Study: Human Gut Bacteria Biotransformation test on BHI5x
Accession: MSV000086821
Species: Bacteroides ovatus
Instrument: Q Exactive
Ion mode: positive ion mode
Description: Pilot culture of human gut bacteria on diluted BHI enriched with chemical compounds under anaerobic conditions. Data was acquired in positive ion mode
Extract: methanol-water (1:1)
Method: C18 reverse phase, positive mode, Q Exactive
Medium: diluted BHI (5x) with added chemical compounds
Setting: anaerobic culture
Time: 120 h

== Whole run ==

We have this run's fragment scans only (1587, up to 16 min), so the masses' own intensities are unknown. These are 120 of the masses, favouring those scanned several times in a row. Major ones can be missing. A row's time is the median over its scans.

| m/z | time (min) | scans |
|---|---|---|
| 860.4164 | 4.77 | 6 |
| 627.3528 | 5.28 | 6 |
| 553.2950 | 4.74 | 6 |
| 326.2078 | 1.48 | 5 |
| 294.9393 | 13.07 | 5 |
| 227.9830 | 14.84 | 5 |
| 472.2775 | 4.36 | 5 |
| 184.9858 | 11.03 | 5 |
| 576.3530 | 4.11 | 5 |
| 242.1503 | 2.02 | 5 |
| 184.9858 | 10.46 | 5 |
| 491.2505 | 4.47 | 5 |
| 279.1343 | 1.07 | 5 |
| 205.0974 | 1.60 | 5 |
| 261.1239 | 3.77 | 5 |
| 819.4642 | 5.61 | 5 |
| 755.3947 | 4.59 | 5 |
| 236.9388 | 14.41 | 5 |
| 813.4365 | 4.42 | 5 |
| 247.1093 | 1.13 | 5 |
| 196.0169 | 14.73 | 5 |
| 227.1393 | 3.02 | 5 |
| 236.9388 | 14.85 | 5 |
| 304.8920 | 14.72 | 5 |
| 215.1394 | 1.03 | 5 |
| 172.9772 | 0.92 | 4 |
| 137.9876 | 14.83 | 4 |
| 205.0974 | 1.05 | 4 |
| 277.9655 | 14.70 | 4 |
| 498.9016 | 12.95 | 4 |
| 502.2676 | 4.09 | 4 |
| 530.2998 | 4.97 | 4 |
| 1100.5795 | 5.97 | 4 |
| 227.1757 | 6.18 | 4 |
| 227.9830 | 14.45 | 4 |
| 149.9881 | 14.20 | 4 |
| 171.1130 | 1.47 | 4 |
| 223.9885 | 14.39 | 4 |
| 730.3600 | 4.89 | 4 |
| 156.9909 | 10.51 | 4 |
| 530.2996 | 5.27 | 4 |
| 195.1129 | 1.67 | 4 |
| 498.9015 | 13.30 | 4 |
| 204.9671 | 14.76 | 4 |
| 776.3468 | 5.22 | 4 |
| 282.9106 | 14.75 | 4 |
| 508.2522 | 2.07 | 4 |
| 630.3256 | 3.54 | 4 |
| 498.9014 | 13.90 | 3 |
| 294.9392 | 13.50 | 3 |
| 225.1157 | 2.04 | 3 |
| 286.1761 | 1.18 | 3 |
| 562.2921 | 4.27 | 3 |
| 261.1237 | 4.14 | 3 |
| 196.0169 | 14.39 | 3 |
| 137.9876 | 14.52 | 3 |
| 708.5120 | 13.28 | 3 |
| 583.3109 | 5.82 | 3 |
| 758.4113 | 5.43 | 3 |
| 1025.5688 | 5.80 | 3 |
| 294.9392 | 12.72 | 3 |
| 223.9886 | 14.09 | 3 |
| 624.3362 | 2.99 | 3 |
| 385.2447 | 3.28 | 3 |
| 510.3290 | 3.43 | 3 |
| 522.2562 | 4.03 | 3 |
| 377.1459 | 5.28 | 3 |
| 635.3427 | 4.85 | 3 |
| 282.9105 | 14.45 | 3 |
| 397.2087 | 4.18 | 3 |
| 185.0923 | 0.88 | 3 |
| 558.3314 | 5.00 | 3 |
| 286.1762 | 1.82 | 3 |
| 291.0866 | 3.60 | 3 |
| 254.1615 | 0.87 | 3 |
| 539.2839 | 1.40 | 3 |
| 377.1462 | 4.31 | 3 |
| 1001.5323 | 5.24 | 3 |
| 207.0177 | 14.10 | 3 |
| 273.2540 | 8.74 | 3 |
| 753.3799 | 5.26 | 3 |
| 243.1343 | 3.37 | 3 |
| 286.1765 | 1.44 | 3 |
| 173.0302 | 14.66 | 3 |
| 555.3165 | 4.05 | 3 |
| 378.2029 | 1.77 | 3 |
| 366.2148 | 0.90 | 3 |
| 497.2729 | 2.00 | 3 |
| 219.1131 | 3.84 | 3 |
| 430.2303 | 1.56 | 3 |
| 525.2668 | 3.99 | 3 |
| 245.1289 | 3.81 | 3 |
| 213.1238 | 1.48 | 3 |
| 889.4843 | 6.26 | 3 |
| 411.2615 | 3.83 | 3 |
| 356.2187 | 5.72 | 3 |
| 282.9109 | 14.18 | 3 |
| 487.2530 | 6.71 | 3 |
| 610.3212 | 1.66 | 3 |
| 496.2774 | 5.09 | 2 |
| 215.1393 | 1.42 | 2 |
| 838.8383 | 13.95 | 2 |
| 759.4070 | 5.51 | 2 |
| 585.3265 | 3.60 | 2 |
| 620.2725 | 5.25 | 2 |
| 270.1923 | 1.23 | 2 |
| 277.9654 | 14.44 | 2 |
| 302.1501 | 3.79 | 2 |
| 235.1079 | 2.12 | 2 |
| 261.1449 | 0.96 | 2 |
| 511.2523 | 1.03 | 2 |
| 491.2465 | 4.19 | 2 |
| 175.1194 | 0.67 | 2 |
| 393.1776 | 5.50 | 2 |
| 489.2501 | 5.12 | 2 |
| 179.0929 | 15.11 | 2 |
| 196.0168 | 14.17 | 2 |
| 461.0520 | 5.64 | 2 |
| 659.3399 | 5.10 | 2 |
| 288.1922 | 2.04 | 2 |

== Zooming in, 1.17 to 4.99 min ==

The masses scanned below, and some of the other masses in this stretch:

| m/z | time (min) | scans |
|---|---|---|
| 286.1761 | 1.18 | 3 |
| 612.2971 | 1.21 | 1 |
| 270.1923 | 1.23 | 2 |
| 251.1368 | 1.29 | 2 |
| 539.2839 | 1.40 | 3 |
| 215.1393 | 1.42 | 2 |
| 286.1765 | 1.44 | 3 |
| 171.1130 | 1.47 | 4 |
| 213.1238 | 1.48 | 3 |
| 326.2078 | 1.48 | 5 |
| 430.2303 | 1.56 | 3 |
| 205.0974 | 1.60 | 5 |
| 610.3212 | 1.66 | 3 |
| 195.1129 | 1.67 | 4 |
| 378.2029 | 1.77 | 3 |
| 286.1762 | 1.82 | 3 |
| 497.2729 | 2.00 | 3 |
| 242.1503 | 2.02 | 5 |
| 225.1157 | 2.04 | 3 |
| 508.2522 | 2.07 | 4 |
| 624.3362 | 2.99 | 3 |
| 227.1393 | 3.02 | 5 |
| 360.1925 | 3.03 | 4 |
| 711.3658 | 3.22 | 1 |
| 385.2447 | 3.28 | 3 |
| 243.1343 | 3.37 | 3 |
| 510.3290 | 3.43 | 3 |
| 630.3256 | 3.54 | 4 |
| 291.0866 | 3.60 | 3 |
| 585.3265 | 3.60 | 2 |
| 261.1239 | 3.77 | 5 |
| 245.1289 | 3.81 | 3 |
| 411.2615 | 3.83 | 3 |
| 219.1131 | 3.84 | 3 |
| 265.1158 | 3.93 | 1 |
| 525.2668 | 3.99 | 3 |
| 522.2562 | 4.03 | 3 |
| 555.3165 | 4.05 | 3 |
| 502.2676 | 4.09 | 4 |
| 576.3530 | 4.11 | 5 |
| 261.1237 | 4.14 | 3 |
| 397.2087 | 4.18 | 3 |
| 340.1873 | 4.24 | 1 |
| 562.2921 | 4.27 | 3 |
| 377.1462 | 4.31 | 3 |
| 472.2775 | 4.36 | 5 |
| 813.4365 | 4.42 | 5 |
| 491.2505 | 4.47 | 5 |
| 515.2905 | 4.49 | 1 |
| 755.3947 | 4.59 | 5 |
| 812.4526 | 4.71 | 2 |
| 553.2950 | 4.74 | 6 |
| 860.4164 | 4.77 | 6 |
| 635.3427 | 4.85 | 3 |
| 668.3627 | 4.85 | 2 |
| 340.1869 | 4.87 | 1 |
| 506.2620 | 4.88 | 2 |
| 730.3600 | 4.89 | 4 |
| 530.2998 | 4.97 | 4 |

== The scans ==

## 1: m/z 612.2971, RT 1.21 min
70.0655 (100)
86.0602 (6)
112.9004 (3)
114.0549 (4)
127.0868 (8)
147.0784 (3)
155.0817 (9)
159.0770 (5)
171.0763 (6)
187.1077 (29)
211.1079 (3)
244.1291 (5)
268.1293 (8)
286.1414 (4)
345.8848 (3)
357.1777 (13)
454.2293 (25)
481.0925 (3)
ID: Likely formula C26H41N7O10 ([M+H]+, ion C26H42N7O10+). Class: Polypeptides.
Peaks:
- m/z 70.0655 C4H8N+
- m/z 86.0602 C4H8NO+
- m/z 127.0868 C6H11N2O+
- m/z 155.0817 C7H11N2O2+
- m/z 159.0770 C6H11N2O3+
- m/z 171.0763 C7H11N2O3+
- m/z 187.1077 C8H15N2O3+
- m/z 244.1291 C10H18N3O4+
- m/z 268.1293 C12H18N3O4+
- m/z 357.1777 C15H25N4O6+
- m/z 454.2293 C20H32N5O7+

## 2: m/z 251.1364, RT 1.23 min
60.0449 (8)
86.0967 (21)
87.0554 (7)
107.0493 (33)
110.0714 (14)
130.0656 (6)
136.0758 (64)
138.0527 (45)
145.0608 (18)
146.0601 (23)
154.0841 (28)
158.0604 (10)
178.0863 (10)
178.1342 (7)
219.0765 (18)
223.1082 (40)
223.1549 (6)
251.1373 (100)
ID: Ion formula probably C11H20N2NaO3+. A better scan would help confirm this.
Structure candidates for C11H20N2O3 [M+Na]+, most likely first:
- H-Ile-Pro-OH, CCC(C)C(N)C(=O)N1CCCC1C(=O)O (7%)
- Leucylproline, CC(C)CC(N)C(=O)N1CCCC1C(=O)O (6%)
- not listed (87%)
Peaks:
- m/z 60.0449 C2H6NO+
- m/z 86.0967 C5H12N+
- m/z 87.0554 C3H7N2O+
- m/z 107.0493 C7H7O+
- m/z 130.0656 C9H8N+
- m/z 136.0758 C8H10NO+
- m/z 138.0527 C5H9NNaO2+
- m/z 145.0608 C5H9N2O3+
- m/z 146.0601 C9H8NO+
- m/z 154.0841 C6H13NNaO2+
- m/z 178.0863 C10H12NO2+
- m/z 251.1373 C11H20N2NaO3+ (precursor)

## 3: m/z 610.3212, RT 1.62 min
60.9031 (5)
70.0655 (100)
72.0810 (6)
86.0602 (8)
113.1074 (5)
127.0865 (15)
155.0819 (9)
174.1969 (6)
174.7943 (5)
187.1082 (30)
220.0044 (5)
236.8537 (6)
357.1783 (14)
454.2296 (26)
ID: Ion formula probably C27H44N7O9+. Class: Polypeptides.
Peaks:
- m/z 70.0655 C4H8N+
- m/z 72.0810 C4H10N+
- m/z 86.0602 C4H8NO+
- m/z 113.1074 C6H13N2+
- m/z 127.0865 C6H11N2O+
- m/z 155.0819 C7H11N2O2+
- m/z 174.1969 C9H24N3+
- m/z 187.1082 C8H15N2O3+
- m/z 454.2296 C20H32N5O7+

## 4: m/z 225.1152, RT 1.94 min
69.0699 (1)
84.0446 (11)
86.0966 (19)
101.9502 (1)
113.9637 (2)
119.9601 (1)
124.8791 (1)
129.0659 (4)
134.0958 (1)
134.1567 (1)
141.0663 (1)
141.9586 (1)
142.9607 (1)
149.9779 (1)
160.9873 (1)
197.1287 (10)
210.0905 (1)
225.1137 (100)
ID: By mass alone: 86.0966 C5H12N+. Often a marker: 86.0966 (leucine or isoleucine immonium); isomers are possible.

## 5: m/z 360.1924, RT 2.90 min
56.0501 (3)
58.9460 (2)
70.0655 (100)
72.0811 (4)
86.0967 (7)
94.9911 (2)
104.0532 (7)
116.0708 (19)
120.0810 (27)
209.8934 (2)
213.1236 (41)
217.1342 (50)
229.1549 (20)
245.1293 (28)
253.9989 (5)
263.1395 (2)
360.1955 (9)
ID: Likely Phe-Pro-Pro, NC(Cc1ccccc1)C(=O)N1CCCC1C(=O)N1CCCC1C(=O)O or a close isomer (C19H25N3O4, [M+H]+). Class: Polypeptides.
Peaks:
- m/z 70.0655 C4H8N+
- m/z 86.0967 C5H12N+
- m/z 116.0708 C5H10NO2+
- m/z 120.0810 C8H10N+
- m/z 213.1236 C10H17N2O3+
- m/z 217.1342 C13H17N2O+
- m/z 229.1549 C11H21N2O3+
- m/z 245.1293 C14H17N2O2+
- m/z 360.1955 C19H26N3O4+ (precursor)

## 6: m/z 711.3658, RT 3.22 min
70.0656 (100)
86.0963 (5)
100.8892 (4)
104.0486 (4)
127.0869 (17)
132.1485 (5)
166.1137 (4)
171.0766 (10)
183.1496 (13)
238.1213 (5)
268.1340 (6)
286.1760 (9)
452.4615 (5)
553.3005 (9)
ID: Likely formula C31H50N8O11 ([M+H]+, ion C31H51N8O11+). Class: Polypeptides.
Peaks:
- m/z 70.0656 C4H8N+
- m/z 86.0963 C5H12N+
- m/z 127.0869 C6H11N2O+
- m/z 171.0766 C7H11N2O3+
- m/z 183.1496 C10H19N2O+
- m/z 268.1340 C17H18NO2+
- m/z 286.1760 C13H24N3O4+

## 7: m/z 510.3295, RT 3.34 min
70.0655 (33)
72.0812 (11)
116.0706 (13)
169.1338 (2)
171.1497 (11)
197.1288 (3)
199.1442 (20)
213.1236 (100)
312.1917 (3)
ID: Likely CC(C)C(N)C(=O)NC(C(=O)NC(C(=O)N1CCCC1C(=O)N1CCCC1C(=O)O)C(C)C)C(C)C or a close isomer (C25H43N5O6, [M+H]+). Class: Polypeptides.
Peaks:
- m/z 70.0655 C4H8N+
- m/z 72.0812 C4H10N+
- m/z 116.0706 C5H10NO2+
- m/z 171.1497 C9H19N2O+
- m/z 199.1442 C10H19N2O2+
- m/z 213.1236 C10H17N2O3+

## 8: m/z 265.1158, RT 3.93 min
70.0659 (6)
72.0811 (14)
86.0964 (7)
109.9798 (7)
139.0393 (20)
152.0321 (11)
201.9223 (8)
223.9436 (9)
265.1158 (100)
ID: Likely formula C11H18N2O4 ([M+Na]+, ion C11H18N2NaO4+). A better scan would help confirm this.
Peaks:
- m/z 70.0659 C4H8N+
- m/z 72.0811 C4H10N+
- m/z 86.0964 C5H12N+
- m/z 139.0393 C7H7O3+
- m/z 152.0321 C5H7NNaO3+
- m/z 265.1158 C11H18N2NaO4+ (precursor)

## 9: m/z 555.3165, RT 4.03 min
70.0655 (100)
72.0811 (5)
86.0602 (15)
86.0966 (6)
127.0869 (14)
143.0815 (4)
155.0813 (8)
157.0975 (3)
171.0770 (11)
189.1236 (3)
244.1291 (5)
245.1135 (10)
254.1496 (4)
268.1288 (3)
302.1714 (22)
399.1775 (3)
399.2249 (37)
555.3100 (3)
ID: By mass alone: 171.0770 C7H11N2O3+, 155.0813 C7H11N2O2+, 127.0869 C6H11N2O+, 86.0966 C5H12N+, 86.0602 C4H8NO+, 72.0811 C4H10N+, 70.0655 C4H8N+. Often a marker: 70.0655 (proline immonium); isomers are possible.

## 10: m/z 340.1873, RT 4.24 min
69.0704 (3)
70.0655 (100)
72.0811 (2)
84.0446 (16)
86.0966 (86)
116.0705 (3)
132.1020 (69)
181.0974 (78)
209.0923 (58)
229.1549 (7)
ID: [M+H]+ of C16H25N3O5; a weak lead is CCC(C)C(NC(=O)C1CCC(=O)N1)C(=O)N1CCCC1C(=O)O or something close to it.
Structure candidates for C16H25N3O5 [M+H]+, most likely first:
- CCC(C)C(NC(=O)C1CCC(=O)N1)C(=O)N1CCCC1C(=O)O (6%)
- CC(C)CC(NC(=O)C1CCCN1C(=O)C1CCC(=O)N1)C(=O)O (in silico) (3%)
- CCC(C)C(NC(=O)C1CCCN1C(=O)C1CCC(=O)N1)C(=O)O (in silico) (3%)
- not listed (88%)
Peaks:
- m/z 70.0655 C4H8N+
- m/z 84.0446 C4H6NO+
- m/z 86.0966 C5H12N+
- m/z 132.1020 C6H14NO2+
- m/z 181.0974 C9H13N2O2+
- m/z 209.0923 C10H13N2O3+
- m/z 229.1549 C11H21N2O3+

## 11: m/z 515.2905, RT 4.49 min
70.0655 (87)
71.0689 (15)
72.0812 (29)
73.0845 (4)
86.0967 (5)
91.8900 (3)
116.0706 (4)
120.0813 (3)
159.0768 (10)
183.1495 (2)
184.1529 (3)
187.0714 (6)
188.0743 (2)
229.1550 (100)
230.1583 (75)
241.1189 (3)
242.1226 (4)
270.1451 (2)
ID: By mass alone: 159.0768 C6H11N2O3+, 72.0812 C4H10N+, 70.0655 C4H8N+. Often a marker: 70.0655 (proline immonium); isomers are possible.

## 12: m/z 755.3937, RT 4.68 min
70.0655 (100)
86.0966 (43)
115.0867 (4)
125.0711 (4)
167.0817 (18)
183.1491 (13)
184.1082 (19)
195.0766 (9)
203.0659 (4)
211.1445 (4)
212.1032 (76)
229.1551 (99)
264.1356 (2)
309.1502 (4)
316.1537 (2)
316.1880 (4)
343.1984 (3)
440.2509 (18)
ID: Likely formula C33H54N8O12 ([M+H]+, ion C33H55N8O12+). Class: Peptidomimetics.
Structure candidates for C33H54N8O12 [M+H]+, most likely first:
- CCC(C)C(NC(=O)C1CCCN1C(=O)C(CC(N)=O)NC(=O)C1CCCN1C(=O)C(NC(=O)C(CC(=O)O)NC(=O)C(N)CO)C(C)CC)C(=O)O (in silico) (10%)
- not listed (90%)
Peaks:
- m/z 70.0655 C4H8N+
- m/z 86.0966 C5H12N+
- m/z 115.0867 C5H11N2O+
- m/z 167.0817 C8H11N2O2+
- m/z 183.1491 C10H19N2O+
- m/z 184.1082 C8H14N3O2+
- m/z 195.0766 C9H11N2O3+
- m/z 211.1445 C11H19N2O2+
- m/z 212.1032 C9H14N3O3+
- m/z 229.1551 C11H21N2O3+

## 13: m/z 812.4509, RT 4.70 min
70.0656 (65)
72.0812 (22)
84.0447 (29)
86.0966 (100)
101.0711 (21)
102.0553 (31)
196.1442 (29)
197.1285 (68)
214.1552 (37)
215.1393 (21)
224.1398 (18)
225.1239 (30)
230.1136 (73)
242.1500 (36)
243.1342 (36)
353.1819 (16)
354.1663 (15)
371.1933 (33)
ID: Likely formula C36H61N9O12 ([M+H]+, ion C36H62N9O12+).
Peaks:
- m/z 70.0656 C4H8N+
- m/z 72.0812 C4H10N+
- m/z 84.0447 C4H6NO+
- m/z 86.0966 C5H12N+
- m/z 101.0711 C4H9N2O+
- m/z 102.0553 C4H8NO2+
- m/z 196.1442 C10H18N3O+
- m/z 197.1285 C10H17N2O2+
- m/z 214.1552 C10H20N3O2+
- m/z 215.1393 C10H19N2O3+
- m/z 224.1398 C11H18N3O2+
- m/z 225.1239 C11H17N2O3+
- m/z 230.1136 C9H16N3O4+
- m/z 242.1500 C11H20N3O3+
- m/z 243.1342 C11H19N2O4+
- m/z 354.1663 C16H24N3O6+

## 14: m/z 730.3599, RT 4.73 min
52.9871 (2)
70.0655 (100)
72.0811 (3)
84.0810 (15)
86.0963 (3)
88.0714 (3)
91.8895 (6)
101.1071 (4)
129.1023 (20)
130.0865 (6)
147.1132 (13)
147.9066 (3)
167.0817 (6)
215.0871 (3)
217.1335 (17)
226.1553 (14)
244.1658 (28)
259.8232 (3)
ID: The ion is C35H52N7O8S+. Class: Polypeptides.
Peaks:
- m/z 70.0655 C4H8N+
- m/z 84.0810 C5H10N+
- m/z 101.1071 C5H13N2+
- m/z 129.1023 C6H13N2O+
- m/z 130.0865 C6H12NO2+
- m/z 147.1132 C6H15N2O2+
- m/z 167.0817 C8H11N2O2+
- m/z 217.1335 C13H17N2O+
- m/z 226.1553 C11H20N3O2+
- m/z 244.1658 C11H22N3O3+

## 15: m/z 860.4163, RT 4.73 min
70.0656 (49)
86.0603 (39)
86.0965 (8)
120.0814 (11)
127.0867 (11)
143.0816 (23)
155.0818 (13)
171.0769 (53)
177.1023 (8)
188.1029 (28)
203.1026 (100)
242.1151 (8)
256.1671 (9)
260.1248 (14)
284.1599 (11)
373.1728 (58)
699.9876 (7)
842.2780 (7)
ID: Likely formula C39H57N9O13 ([M+H]+, ion C39H58N9O13+). Class: Polypeptides.
Peaks:
- m/z 70.0656 C4H8N+
- m/z 86.0603 C4H8NO+
- m/z 86.0965 C5H12N+
- m/z 120.0814 C8H10N+
- m/z 127.0867 C6H11N2O+
- m/z 143.0816 C6H11N2O2+
- m/z 155.0818 C7H11N2O2+
- m/z 171.0769 C7H11N2O3+
- m/z 177.1023 C10H13N2O+
- m/z 188.1029 C7H14N3O3+
- m/z 203.1026 C8H15N2O4+
- m/z 242.1151 C11H12N7+
- m/z 284.1599 C13H22N3O4+

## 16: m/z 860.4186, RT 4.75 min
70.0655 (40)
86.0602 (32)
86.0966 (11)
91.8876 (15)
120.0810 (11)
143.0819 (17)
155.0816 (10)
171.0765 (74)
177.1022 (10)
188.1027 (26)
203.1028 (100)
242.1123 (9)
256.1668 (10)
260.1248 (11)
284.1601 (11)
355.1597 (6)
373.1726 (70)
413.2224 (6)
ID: Likely formula C39H57N9O13 ([M+H]+, ion C39H58N9O13+). Class: Polypeptides.
Peaks:
- m/z 70.0655 C4H8N+
- m/z 86.0602 C4H8NO+
- m/z 86.0966 C5H12N+
- m/z 120.0810 C8H10N+
- m/z 143.0819 C6H11N2O2+
- m/z 155.0816 C7H11N2O2+
- m/z 171.0765 C7H11N2O3+
- m/z 177.1022 C10H13N2O+
- m/z 188.1027 C7H14N3O3+
- m/z 203.1028 C8H15N2O4+
- m/z 284.1601 C13H22N3O4+
- m/z 355.1597 C14H27O10+
- m/z 413.2224 C27H29N2O2+

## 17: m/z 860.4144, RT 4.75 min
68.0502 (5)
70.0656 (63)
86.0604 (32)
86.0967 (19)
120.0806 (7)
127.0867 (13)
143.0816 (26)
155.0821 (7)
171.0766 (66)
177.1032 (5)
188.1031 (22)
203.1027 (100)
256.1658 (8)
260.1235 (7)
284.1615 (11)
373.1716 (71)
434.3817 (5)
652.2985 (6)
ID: Likely formula C39H57N9O13 ([M+H]+, ion C39H58N9O13+). Class: Polypeptides.
Peaks:
- m/z 68.0502 C4H6N+
- m/z 70.0656 C4H8N+
- m/z 86.0604 C4H8NO+
- m/z 86.0967 C5H12N+
- m/z 120.0806 C8H10N+
- m/z 127.0867 C6H11N2O+
- m/z 143.0816 C6H11N2O2+
- m/z 155.0821 C7H11N2O2+
- m/z 171.0766 C7H11N2O3+
- m/z 177.1032 C10H13N2O+
- m/z 188.1031 C7H14N3O3+
- m/z 203.1027 C8H15N2O4+
- m/z 256.1658 C12H22N3O3+
- m/z 260.1235 C10H18N3O5+
- m/z 434.3817 C20H48N7O3+

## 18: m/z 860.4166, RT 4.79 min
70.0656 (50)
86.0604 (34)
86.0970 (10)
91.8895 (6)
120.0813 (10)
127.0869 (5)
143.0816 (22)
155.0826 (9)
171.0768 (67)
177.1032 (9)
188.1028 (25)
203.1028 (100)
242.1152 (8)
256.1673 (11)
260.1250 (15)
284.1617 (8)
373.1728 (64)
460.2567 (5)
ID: Likely formula C39H57N9O13 ([M+H]+, ion C39H58N9O13+). Class: Polypeptides.
Peaks:
- m/z 70.0656 C4H8N+
- m/z 86.0604 C4H8NO+
- m/z 86.0970 C5H12N+
- m/z 120.0813 C8H10N+
- m/z 127.0869 C6H11N2O+
- m/z 143.0816 C6H11N2O2+
- m/z 155.0826 C7H11N2O2+
- m/z 171.0768 C7H11N2O3+
- m/z 177.1032 C10H13N2O+
- m/z 188.1028 C7H14N3O3+
- m/z 203.1028 C8H15N2O4+
- m/z 242.1152 C11H12N7+

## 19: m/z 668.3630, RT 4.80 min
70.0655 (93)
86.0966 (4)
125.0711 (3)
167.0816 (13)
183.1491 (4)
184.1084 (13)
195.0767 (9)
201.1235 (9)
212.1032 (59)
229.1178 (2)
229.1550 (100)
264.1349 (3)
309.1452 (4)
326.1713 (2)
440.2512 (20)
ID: Likely formula C30H49N7O10 ([M+H]+, ion C30H50N7O10+).
Peaks:
- m/z 70.0655 C4H8N+
- m/z 86.0966 C5H12N+
- m/z 167.0816 C8H11N2O2+
- m/z 184.1084 C8H14N3O2+
- m/z 195.0767 C9H11N2O3+
- m/z 201.1235 C9H17N2O3+
- m/z 212.1032 C9H14N3O3+
- m/z 229.1550 C11H21N2O3+
- m/z 440.2512 C20H34N5O6+

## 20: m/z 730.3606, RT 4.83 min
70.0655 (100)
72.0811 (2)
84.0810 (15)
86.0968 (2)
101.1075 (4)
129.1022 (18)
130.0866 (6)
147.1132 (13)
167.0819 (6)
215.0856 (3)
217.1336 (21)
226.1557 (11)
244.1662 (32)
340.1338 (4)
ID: The ion is C35H52N7O8S+. Class: Polypeptides.
Peaks:
- m/z 70.0655 C4H8N+
- m/z 84.0810 C5H10N+
- m/z 101.1075 C5H13N2+
- m/z 129.1022 C6H13N2O+
- m/z 130.0866 C6H12NO2+
- m/z 147.1132 C6H15N2O2+
- m/z 167.0819 C8H11N2O2+
- m/z 217.1336 C13H17N2O+
- m/z 226.1557 C11H20N3O2+
- m/z 244.1662 C11H22N3O3+

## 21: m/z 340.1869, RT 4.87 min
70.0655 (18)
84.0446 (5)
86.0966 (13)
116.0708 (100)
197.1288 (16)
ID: [M+H]+ of C16H25N3O5; a weak lead is CCC(C)C(NC(=O)C1CCC(=O)N1)C(=O)N1CCCC1C(=O)O or something close to it.
Peaks:
- m/z 70.0655 C4H8N+
- m/z 84.0446 C4H6NO+
- m/z 86.0966 C5H12N+
- m/z 116.0708 C5H10NO2+
- m/z 197.1288 C10H17N2O2+

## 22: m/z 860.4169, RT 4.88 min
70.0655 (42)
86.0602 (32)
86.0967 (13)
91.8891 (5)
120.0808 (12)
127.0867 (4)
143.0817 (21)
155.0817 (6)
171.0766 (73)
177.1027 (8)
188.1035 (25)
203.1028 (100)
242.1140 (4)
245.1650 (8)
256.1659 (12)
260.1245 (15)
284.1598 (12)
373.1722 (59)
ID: The ion is C39H58N9O13+. Class: Polypeptides.
Peaks:
- m/z 70.0655 C4H8N+
- m/z 86.0602 C4H8NO+
- m/z 86.0967 C5H12N+
- m/z 120.0808 C8H10N+
- m/z 127.0867 C6H11N2O+
- m/z 143.0817 C6H11N2O2+
- m/z 155.0817 C7H11N2O2+
- m/z 171.0766 C7H11N2O3+
- m/z 177.1027 C10H13N2O+
- m/z 188.1035 C7H14N3O3+
- m/z 203.1028 C8H15N2O4+
- m/z 242.1140 C10H16N3O4+
- m/z 245.1650 C15H21N2O+
- m/z 256.1659 C12H22N3O3+
- m/z 260.1245 C10H18N3O5+
- m/z 284.1598 C11H20N6O3+•
- m/z 373.1722 C15H25N4O7+

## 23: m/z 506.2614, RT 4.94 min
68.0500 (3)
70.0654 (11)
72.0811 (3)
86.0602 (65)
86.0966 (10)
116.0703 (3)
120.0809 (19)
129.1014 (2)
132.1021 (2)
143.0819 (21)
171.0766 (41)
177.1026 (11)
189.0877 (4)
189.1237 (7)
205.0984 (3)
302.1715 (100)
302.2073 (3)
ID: Likely formula C24H35N5O7 ([M+H]+, ion C24H36N5O7+). Class: Carboxylic acids and derivatives.
Peaks:
- m/z 70.0654 C4H8N+
- m/z 86.0602 C4H8NO+
- m/z 86.0966 C5H12N+
- m/z 120.0809 C8H10N+
- m/z 143.0819 C6H11N2O2+
- m/z 171.0766 C7H11N2O3+
- m/z 177.1026 C10H13N2O+
- m/z 189.0877 C7H13N2O4+
- m/z 189.1237 C8H17N2O3+
- m/z 302.1715 C13H24N3O5+

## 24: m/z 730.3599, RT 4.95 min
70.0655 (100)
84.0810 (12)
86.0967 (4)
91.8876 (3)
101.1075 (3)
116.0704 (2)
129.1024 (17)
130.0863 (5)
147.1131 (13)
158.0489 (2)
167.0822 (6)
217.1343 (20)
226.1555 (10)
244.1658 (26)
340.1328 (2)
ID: The ion is C35H52N7O8S+. Class: Polypeptides.
Peaks:
- m/z 70.0655 C4H8N+
- m/z 84.0810 C5H10N+
- m/z 129.1024 C6H13N2O+
- m/z 130.0863 C6H12NO2+
- m/z 147.1131 C6H15N2O2+
- m/z 167.0822 C8H11N2O2+
- m/z 217.1343 C13H17N2O+
- m/z 226.1555 C11H20N3O2+
- m/z 244.1658 C11H22N3O3+

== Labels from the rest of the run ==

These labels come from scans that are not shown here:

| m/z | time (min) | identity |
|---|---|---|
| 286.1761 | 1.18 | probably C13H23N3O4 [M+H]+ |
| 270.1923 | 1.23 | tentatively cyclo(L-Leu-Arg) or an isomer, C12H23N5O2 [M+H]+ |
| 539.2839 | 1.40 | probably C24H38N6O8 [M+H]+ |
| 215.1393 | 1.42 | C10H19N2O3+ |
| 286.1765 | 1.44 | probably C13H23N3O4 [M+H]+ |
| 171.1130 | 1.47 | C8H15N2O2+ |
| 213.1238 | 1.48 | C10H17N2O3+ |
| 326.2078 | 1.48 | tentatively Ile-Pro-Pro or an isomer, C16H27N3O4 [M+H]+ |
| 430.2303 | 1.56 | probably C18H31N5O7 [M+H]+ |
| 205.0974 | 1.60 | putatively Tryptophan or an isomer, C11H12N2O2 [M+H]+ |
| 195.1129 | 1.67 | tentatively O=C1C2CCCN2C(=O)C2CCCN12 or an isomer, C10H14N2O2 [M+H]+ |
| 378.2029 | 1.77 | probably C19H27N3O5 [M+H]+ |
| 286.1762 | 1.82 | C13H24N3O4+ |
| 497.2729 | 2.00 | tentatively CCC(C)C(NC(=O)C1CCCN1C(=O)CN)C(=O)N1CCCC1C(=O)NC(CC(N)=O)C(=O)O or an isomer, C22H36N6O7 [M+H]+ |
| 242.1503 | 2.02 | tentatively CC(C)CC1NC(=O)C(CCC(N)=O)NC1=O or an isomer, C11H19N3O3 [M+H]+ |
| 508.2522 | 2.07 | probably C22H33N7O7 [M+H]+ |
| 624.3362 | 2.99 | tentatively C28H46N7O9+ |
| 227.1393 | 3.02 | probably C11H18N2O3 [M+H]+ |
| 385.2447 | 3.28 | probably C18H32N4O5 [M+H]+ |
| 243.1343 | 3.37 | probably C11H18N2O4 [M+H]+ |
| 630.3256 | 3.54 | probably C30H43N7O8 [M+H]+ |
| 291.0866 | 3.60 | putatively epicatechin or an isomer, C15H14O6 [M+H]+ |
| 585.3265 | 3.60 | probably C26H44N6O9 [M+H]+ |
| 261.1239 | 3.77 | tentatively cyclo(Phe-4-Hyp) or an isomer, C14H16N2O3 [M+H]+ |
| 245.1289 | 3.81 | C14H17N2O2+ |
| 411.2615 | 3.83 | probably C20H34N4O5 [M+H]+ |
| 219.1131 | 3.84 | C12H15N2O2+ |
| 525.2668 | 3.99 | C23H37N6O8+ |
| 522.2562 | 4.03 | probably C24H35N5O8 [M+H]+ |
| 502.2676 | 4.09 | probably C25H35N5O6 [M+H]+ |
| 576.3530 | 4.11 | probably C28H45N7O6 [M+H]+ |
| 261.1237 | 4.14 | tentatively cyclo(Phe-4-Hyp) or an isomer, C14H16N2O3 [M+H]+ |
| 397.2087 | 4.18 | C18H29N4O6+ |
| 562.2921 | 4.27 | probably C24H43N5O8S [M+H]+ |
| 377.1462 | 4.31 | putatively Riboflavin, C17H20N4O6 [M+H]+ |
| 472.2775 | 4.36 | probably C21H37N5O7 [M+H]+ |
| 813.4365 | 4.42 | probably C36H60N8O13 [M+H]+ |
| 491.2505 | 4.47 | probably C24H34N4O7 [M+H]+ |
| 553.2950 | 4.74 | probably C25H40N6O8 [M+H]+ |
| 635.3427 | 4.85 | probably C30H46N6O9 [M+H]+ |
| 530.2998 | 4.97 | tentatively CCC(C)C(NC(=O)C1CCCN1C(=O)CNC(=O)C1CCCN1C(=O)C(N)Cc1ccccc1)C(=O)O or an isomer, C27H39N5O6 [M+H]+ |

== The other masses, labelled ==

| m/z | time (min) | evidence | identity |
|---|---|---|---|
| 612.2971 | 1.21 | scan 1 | probably C26H41N7O10 [M+H]+ |
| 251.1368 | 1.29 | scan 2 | tentatively C11H20N2NaO3+ |
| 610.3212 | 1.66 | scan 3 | tentatively C27H44N7O9+ |
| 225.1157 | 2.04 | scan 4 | unlabelled |
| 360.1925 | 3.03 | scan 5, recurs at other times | likely Phe-Pro-Pro or an isomer, C19H25N3O4 [M+H]+ (perhaps background, or a peak's tail) |
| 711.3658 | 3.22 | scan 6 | probably C31H50N8O11 [M+H]+ |
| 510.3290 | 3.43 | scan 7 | likely CC(C)C(N)C(=O)NC(C(=O)NC(C(=O)N1CCCC1C(=O)N1CCCC1C(=O)O)C(C)C)C(C)C or an isomer, C25H43N5O6 [M+H]+ |
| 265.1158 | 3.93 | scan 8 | probably C11H18N2O4 [M+Na]+ |
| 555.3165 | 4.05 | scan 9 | unlabelled |
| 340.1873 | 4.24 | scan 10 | tentatively CCC(C)C(NC(=O)C1CCC(=O)N1)C(=O)N1CCCC1C(=O)O or an isomer, C16H25N3O5 [M+H]+ |
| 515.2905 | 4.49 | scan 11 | unlabelled |
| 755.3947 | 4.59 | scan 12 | probably C33H54N8O12 [M+H]+ |
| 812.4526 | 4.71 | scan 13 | probably C36H61N9O12 [M+H]+ |
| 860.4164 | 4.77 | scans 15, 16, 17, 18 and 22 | probably C39H57N9O13 [M+H]+ |
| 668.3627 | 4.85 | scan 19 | probably C30H49N7O10 [M+H]+ |
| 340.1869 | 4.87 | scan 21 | tentatively CCC(C)C(NC(=O)C1CCC(=O)N1)C(=O)N1CCCC1C(=O)O or an isomer, C16H25N3O5 [M+H]+ |
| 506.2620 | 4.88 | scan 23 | probably C24H35N5O7 [M+H]+ |
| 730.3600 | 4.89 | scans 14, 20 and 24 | C35H52N7O8S+ |